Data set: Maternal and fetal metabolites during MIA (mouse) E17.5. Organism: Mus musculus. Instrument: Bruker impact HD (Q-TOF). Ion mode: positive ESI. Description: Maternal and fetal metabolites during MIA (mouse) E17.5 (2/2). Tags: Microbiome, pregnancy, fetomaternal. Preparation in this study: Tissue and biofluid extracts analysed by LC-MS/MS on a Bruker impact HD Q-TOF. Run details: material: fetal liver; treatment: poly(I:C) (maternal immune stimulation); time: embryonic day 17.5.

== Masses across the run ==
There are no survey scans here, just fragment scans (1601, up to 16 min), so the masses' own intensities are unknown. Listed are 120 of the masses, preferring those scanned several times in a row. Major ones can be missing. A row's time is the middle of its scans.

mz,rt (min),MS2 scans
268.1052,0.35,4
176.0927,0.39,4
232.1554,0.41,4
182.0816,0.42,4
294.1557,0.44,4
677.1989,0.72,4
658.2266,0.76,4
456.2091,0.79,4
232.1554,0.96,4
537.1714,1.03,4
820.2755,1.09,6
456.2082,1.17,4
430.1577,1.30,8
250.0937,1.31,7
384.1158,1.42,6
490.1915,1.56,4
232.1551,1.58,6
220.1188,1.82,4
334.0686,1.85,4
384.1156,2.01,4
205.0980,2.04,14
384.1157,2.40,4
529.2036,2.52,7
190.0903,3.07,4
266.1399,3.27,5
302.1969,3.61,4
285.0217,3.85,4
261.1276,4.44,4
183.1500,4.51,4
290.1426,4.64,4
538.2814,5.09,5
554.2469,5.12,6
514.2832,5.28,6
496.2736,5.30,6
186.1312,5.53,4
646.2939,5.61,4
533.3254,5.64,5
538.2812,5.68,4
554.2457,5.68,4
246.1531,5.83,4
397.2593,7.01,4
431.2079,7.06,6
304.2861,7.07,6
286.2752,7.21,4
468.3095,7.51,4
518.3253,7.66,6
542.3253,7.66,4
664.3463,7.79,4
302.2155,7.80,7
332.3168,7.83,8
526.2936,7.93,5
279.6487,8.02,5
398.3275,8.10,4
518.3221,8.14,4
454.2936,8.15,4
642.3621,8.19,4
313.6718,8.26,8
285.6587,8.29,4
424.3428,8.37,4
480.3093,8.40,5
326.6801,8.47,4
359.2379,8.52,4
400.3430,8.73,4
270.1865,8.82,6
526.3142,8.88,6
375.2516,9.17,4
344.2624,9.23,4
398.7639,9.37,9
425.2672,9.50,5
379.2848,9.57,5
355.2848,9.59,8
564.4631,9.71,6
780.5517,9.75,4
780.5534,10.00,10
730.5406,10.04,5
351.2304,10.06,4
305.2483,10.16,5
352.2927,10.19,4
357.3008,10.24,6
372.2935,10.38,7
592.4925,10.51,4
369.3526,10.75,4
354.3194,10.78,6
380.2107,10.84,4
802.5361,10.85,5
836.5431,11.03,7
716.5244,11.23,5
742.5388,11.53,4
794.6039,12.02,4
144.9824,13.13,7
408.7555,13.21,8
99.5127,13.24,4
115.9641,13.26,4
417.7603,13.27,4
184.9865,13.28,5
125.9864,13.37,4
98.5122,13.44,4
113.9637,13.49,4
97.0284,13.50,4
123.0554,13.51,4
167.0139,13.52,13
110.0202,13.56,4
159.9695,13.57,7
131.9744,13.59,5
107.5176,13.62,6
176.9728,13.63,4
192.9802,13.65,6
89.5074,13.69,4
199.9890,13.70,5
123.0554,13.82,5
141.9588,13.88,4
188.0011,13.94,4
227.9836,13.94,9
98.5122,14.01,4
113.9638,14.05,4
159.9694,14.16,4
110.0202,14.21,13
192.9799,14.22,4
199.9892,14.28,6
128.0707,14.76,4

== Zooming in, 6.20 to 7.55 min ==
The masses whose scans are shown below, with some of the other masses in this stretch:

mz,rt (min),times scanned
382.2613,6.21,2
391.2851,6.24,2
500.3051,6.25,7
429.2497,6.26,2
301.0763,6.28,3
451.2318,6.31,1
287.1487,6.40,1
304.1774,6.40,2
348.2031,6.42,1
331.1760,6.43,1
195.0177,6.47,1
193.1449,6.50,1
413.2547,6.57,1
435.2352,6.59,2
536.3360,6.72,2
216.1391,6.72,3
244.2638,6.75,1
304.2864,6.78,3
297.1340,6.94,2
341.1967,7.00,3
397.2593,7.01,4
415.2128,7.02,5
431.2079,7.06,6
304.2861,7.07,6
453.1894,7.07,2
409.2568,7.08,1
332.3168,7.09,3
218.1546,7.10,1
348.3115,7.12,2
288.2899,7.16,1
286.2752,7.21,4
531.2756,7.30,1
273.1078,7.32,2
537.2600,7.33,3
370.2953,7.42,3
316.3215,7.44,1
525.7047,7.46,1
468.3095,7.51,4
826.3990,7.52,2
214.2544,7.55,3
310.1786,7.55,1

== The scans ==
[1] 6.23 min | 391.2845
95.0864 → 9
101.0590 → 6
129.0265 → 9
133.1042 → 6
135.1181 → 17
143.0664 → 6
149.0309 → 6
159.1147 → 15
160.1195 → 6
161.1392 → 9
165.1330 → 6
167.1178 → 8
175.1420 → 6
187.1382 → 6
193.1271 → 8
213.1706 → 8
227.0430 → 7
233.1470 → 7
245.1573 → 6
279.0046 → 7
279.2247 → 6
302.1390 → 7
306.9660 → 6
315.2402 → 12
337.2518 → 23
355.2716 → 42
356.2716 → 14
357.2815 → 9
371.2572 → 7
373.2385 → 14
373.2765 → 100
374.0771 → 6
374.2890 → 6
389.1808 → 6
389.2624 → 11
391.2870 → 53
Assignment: Composition C24H39O4+; not identified further. (p = 0.99). Class: Steroids and steroid derivatives.
Peaks: 391.2870 C24H39O4+ (precursor); 373.2765 C24H37O3+ (loss of H2O); 356.2716 C24H36O2+•; 337.2518 C24H33O+ (loss of 3 H2O); 135.1181 C10H15+; 101.0590 C5H9O2+; 95.0864 C7H11+

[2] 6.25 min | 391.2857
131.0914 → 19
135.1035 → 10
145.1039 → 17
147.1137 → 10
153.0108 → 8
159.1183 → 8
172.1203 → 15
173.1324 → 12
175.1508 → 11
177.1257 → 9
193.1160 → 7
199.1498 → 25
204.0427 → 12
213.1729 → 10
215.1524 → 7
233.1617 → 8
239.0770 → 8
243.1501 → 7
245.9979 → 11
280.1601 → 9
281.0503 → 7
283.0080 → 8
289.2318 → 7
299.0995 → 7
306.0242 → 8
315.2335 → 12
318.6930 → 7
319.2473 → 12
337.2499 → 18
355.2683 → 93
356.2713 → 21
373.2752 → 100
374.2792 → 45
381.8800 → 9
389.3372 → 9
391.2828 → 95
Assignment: Composition C24H39O4+; not identified further.

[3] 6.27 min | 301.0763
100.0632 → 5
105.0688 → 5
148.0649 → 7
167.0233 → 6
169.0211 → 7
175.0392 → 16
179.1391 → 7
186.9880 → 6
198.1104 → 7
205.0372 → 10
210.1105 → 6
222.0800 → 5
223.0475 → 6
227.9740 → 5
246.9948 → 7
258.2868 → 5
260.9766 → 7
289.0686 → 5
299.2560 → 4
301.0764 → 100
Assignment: Composition C18H15NaOP+; not identified further. Another ion of the same compound would help confirm this.

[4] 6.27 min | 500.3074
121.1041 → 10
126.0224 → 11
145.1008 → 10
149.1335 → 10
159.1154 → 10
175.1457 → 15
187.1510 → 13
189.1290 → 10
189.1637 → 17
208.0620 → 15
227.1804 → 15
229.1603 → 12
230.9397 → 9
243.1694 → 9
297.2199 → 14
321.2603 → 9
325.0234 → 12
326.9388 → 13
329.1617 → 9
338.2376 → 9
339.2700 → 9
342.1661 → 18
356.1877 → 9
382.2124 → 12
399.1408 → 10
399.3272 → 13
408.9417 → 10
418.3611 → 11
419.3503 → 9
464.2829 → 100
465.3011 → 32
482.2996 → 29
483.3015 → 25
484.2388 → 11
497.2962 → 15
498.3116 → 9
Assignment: Tentatively Taurodeoxycholic acid, CC(CCC(=O)NCCS(=O)(=O)O)C1CCC2C3CCC4CC(O)CCC4(C)C3CC(O)C12C or a related isomer (C26H45NO6S, [M+H]+).

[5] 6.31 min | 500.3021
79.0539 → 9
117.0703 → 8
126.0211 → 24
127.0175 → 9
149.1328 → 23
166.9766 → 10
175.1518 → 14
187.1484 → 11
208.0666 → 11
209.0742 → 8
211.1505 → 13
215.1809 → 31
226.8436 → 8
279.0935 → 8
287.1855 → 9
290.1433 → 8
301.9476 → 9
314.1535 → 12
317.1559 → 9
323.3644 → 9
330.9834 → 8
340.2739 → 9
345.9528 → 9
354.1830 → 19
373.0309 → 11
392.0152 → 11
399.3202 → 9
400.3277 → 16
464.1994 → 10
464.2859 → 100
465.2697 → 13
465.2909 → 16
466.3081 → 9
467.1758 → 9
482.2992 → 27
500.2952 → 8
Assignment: Tentatively Taurodeoxycholic acid, CC(CCC(=O)NCCS(=O)(=O)O)C1CCC2C3CCC4CC(O)CCC4(C)C3CC(O)C12C or a related isomer (C26H45NO6S, [M+H]+). (p = 0.58).
Peaks: 465.2697 C26H41O5S+ (loss of H2O + NH3); 464.2859 C26H42NO4S+ (loss of 2 H2O); 314.1535 C16H26O4S+•; 290.1433 C13H24NO4S+; 287.1855 C15H27O5+; 215.1809 C16H23+; 211.1505 C13H23S+; 187.1484 C14H19+; 175.1518 C10H23S+; 149.1328 C11H17+; 126.0211 C2H8NO3S+; 117.0703 C9H9+; 79.0539 C6H7+
Chance of each structure for C26H45NO6S [M+H]+: 10% Taurodeoxycholic acid, CC(CCC(=O)NCCS(=O)(=O)O)C1CCC2C3CCC4CC(O)CCC4(C)C3CC(O)C12C; 90% not listed

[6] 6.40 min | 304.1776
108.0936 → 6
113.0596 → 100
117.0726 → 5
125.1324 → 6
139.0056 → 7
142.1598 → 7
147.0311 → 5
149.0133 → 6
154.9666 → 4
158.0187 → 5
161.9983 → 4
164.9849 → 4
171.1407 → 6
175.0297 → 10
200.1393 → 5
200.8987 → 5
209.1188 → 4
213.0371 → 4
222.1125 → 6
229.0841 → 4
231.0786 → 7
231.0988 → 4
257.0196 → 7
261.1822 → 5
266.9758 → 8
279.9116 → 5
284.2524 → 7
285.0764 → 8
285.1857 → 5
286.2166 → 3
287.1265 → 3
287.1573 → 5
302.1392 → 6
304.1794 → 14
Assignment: [M+NH4]+ of C14H22O6; best candidate, uncertain: C=C(C)C(=O)OCCOCCOCCOC(=O)C(=C)C. This scan alone may not settle the call. (p = 0.56).
Peaks: 304.1794 C14H26NO6+ (precursor); 222.1125 C12H16NO3+; 125.1324 C9H17+ (loss of C5H9NO6); 113.0596 C6H9O2+ (loss of C8H17NO4)
Chance of each structure for C14H22O6 [M+NH4]+: 56% C=C(C)C(=O)OCCOCCOCCOC(=O)C(=C)C; 44% not listed

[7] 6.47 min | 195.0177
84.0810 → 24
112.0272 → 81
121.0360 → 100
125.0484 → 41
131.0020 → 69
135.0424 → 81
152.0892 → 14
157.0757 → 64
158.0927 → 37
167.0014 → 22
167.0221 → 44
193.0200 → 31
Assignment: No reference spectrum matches. No formula scored well. Losses from the precursor: CO to 167.0221, CH2O2 + H2O to 131.0020.

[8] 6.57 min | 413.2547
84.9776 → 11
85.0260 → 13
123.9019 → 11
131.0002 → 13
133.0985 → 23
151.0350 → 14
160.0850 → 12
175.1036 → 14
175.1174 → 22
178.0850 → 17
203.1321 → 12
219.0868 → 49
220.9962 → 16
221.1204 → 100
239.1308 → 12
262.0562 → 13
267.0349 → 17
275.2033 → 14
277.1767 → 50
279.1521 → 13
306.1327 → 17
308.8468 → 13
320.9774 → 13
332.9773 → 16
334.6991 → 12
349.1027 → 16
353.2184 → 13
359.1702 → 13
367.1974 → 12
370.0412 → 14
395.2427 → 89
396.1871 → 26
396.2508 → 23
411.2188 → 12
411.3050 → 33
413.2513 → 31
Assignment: Ion formula probably C22H37O7+. Some main peaks are unassigned, so the spectrum may be mixed.

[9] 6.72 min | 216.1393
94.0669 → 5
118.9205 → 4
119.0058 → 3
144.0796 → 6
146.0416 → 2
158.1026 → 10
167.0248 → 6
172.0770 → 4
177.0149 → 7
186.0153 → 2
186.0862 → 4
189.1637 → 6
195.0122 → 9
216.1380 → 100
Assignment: Ion formula probably C14H18NO+. This scan alone may not settle the call.

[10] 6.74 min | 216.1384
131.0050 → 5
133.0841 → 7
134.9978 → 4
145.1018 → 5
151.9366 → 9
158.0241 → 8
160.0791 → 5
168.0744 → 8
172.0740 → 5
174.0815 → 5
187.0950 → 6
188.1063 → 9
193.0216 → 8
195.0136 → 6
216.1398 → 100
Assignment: Ion formula probably C14H18NO+.

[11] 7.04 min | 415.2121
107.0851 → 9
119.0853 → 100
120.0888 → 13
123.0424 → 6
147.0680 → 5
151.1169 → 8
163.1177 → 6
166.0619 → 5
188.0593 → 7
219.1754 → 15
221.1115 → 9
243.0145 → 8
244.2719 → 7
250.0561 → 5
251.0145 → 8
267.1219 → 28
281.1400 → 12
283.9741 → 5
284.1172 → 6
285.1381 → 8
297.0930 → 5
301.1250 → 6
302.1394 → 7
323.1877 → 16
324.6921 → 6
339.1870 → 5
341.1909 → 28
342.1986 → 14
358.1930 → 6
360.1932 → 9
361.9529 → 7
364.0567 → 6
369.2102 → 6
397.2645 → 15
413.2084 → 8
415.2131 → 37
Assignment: Likely formula C24H30O6 ([M+H]+, ion C24H31O6+). (p = 0.70).
Peaks: 323.1877 C18H27O5+ (loss of C6H4O); 281.1400 C15H21O5+ (loss of C9H10O); 267.1219 C14H19O5+ (loss of C10H12O); 219.1754 C15H23O+ (loss of C9H8O5); 119.0853 C9H11+; 107.0851 C8H11+

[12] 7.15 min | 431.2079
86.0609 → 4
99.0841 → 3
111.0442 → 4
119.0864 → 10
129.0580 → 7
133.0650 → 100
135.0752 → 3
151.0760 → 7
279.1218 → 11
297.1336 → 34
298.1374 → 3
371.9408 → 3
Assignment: Likely formula C24H30O7 ([M+H]+, ion C24H31O7+). (p = 0.91).
Peaks: 297.1336 C15H21O6+ (loss of C9H10O); 279.1218 C15H19O5+ (loss of C9H12O2); 151.0760 C9H11O2+; 133.0650 C9H9O+; 119.0864 C9H11+; 111.0442 C6H7O2+

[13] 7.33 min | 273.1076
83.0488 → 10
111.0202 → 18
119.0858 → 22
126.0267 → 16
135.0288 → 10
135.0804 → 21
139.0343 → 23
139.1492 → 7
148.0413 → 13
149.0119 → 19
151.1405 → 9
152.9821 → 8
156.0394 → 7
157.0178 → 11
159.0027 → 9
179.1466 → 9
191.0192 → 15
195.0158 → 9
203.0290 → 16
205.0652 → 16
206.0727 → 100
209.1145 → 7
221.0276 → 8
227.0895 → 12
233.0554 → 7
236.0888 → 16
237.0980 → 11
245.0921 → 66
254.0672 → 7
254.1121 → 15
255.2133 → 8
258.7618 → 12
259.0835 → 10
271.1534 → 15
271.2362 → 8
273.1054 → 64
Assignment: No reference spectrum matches. No formula scored well. Low-mass fragments fit 119.0858 C9H11+.

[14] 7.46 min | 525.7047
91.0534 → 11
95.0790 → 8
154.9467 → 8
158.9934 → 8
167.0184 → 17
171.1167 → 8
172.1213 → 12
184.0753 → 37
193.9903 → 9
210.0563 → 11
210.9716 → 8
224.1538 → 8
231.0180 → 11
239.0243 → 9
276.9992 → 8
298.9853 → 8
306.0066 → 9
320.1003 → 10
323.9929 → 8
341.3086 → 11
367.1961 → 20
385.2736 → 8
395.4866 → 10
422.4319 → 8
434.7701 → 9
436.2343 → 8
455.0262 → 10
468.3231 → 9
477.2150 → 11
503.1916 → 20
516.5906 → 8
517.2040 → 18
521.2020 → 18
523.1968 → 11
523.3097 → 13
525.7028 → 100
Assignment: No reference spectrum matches. No formula scored well. Low-mass fragments fit 171.1167 C13H15+.

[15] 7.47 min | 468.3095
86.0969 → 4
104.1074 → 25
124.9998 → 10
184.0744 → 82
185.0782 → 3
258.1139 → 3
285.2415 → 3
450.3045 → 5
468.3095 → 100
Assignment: lysophosphatidylcholine; LPC 14:0; C22H46NO7P; [M+H]+.
Peaks: 468.3095 C22H47NO7P+ (precursor); 184.0744 C5H15NO4P+; 124.9998 C2H6O4P+; 104.1074 C5H14NO+; 86.0969 C5H12N+

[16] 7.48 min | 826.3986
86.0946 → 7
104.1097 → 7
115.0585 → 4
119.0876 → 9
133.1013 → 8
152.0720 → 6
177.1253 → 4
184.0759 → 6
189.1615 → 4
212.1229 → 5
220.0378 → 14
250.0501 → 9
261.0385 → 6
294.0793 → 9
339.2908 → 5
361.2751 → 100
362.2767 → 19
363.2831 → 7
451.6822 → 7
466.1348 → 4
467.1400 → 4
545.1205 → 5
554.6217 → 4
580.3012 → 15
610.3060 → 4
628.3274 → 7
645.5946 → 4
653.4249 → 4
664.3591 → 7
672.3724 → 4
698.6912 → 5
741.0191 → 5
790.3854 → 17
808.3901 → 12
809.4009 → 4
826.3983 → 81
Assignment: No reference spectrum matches. No formula scored well. Losses from the precursor: H2O to 808.3901. Low-mass fragments fit 133.1013 C10H13+.

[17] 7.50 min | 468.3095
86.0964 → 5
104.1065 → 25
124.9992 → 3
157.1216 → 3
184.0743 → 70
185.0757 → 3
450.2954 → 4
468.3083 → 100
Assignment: LPC 14:0, C22H46NO7P, [M+H]+; lysophosphatidylcholine by its class-specific fragments. Branching and the place of the chain on the backbone are not determined.
Peaks: 468.3083 C22H47NO7P+ (precursor); 450.2954 C22H45NO6P+ (loss of H2O); 184.0743 C5H15NO4P+; 124.9992 C2H6O4P+; 104.1065 C5H14NO+; 86.0964 C5H12N+

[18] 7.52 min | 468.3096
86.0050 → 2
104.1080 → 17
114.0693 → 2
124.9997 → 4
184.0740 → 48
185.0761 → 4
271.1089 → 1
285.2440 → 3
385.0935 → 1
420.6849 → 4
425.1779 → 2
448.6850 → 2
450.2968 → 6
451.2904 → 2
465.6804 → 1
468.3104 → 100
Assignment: [M+H]+ of LPC 14:0, C22H46NO7P (rule-based lipid annotation).
Peaks: 468.3104 C22H47NO7P+ (precursor); 450.2968 C22H45NO6P+ (loss of H2O); 285.2440 C17H33O3+ (loss of C5H14NO4P); 184.0740 C5H15NO4P+; 124.9997 C2H6O4P+; 104.1080 C5H14NO+

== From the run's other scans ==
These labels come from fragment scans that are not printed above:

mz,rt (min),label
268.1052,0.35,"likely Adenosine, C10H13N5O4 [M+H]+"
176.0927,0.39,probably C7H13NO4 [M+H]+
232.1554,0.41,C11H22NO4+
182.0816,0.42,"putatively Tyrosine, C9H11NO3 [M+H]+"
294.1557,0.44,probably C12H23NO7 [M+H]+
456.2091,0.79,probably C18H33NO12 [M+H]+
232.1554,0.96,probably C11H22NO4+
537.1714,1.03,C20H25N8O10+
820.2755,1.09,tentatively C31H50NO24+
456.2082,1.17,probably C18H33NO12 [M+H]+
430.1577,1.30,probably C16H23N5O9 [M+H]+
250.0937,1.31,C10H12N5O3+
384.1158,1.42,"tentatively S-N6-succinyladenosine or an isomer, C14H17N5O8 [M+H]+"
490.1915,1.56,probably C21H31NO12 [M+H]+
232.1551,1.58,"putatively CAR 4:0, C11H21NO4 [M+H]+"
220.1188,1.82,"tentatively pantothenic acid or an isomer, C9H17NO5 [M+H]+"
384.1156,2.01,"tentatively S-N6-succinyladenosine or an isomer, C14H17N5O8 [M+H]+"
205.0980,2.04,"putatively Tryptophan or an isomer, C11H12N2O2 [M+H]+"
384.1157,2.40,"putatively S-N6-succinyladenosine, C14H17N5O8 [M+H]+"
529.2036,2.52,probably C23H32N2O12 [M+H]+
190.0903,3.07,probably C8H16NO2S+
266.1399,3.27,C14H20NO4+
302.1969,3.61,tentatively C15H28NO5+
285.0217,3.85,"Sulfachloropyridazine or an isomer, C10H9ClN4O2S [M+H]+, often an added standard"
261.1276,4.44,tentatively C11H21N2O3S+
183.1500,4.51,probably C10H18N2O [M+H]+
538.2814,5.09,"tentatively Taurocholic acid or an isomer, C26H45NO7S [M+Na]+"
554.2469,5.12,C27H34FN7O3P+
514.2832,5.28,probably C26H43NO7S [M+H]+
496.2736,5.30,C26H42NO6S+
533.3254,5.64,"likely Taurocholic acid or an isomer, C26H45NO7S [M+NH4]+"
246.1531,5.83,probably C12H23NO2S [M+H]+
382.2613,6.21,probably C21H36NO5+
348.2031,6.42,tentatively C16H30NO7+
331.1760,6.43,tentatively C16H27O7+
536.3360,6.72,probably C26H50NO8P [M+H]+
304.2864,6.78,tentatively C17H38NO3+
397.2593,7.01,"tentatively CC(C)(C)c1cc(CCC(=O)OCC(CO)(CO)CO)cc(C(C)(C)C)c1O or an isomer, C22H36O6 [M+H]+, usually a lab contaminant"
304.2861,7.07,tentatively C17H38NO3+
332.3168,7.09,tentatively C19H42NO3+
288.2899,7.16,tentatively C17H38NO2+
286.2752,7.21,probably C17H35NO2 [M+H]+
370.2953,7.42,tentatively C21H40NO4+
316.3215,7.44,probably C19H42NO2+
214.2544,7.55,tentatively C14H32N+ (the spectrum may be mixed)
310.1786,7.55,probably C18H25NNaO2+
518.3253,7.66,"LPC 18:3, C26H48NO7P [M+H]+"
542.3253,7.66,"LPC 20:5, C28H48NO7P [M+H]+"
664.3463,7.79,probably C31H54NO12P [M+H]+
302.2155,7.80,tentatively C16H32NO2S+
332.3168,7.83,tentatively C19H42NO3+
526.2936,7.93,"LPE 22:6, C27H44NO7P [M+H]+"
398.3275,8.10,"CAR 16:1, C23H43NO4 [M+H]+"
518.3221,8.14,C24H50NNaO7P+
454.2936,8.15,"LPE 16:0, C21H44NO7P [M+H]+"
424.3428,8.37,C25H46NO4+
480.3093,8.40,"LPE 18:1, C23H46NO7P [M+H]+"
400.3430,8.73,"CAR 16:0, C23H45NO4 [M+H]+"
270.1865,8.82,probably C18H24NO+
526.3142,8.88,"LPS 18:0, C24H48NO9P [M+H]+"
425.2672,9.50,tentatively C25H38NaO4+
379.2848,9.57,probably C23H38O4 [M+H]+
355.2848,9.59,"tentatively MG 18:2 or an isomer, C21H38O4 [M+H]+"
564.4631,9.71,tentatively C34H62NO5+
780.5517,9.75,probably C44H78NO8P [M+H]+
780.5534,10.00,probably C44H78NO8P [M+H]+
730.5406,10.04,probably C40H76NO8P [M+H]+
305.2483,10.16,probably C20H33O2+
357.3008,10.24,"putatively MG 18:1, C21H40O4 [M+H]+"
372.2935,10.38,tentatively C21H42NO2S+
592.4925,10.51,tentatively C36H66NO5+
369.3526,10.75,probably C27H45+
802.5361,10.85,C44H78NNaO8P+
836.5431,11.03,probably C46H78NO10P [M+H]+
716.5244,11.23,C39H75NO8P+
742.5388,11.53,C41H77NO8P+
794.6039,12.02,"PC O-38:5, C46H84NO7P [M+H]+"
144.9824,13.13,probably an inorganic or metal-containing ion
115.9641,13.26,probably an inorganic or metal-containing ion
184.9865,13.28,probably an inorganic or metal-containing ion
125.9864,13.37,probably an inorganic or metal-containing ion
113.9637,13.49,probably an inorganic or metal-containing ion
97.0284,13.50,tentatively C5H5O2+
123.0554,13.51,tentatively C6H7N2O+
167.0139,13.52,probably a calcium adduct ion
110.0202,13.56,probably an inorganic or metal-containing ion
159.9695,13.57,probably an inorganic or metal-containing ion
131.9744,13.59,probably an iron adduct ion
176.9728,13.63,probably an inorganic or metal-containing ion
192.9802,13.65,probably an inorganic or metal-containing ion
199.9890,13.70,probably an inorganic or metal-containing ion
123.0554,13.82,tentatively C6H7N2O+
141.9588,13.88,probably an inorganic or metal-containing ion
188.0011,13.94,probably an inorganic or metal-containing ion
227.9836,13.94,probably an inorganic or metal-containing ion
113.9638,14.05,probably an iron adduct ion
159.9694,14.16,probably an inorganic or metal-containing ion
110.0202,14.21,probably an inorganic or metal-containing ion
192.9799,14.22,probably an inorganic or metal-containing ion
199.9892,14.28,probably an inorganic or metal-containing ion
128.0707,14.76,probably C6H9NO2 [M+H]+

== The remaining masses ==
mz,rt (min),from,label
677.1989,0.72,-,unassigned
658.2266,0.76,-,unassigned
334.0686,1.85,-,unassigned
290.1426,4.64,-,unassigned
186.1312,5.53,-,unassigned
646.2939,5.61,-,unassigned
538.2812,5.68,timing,probably [M+Na]+ of the molecule that gives 533.3254 (likely Taurocholic acid or an isomer)
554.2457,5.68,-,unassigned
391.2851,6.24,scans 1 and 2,C24H39O4+
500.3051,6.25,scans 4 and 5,"tentatively Taurodeoxycholic acid or an isomer, C26H45NO6S [M+H]+"
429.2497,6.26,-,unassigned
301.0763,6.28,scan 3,probably C18H15NaOP+
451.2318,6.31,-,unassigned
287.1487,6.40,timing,"probably [M+H]+ of the molecule that gives 304.1774 (tentatively C=C(C)C(=O)OCCOCCOCCOC(=O)C(=C)C), usually a lab contaminant"
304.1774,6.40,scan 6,"tentatively C=C(C)C(=O)OCCOCCOCCOC(=O)C(=C)C, C14H22O6 [M+NH4]+, usually a lab contaminant"
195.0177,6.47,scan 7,unassigned
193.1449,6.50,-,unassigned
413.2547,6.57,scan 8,tentatively C22H37O7+ (the spectrum may be mixed)
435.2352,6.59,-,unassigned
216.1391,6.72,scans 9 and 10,tentatively C14H18NO+
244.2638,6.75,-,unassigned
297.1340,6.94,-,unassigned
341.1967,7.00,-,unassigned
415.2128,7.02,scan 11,probably C24H30O6 [M+H]+
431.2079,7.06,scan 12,probably C24H30O7 [M+H]+
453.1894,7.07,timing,probably [M+Na]+ of the molecule that gives 431.2079 (C24H30O7)
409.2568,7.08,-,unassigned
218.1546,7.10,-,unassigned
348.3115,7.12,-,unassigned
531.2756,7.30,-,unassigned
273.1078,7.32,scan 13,unassigned
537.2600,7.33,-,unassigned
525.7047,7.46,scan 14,unassigned
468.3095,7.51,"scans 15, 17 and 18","LPC 14:0, C22H46NO7P [M+H]+"
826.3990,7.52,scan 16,unassigned
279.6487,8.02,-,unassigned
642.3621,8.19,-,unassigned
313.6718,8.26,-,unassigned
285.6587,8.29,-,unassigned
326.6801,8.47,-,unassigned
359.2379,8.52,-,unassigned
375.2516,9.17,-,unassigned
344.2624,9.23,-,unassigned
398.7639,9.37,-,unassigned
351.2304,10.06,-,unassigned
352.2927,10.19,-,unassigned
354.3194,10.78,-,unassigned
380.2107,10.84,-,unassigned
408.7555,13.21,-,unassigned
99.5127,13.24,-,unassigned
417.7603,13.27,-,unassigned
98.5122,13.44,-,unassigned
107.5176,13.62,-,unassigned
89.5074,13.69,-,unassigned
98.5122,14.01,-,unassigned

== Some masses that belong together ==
- At 5.64 min, 2 masses probably come from one molecule, likely Taurocholic acid or an isomer (C26H45NO7S): 533.3254 [M+NH4]+ and 538.2812 [M+Na]+.
- At 6.40 min, 2 masses probably come from one molecule, tentatively C=C(C)C(=O)OCCOCCOCCOC(=O)C(=C)C (C14H22O6), usually a lab contaminant: 304.1774 [M+NH4]+ and 287.1487 [M+H]+.
- At 7.06 min, 2 masses probably come from one molecule, C24H30O7: 431.2079 [M+H]+ and 453.1894 [M+Na]+.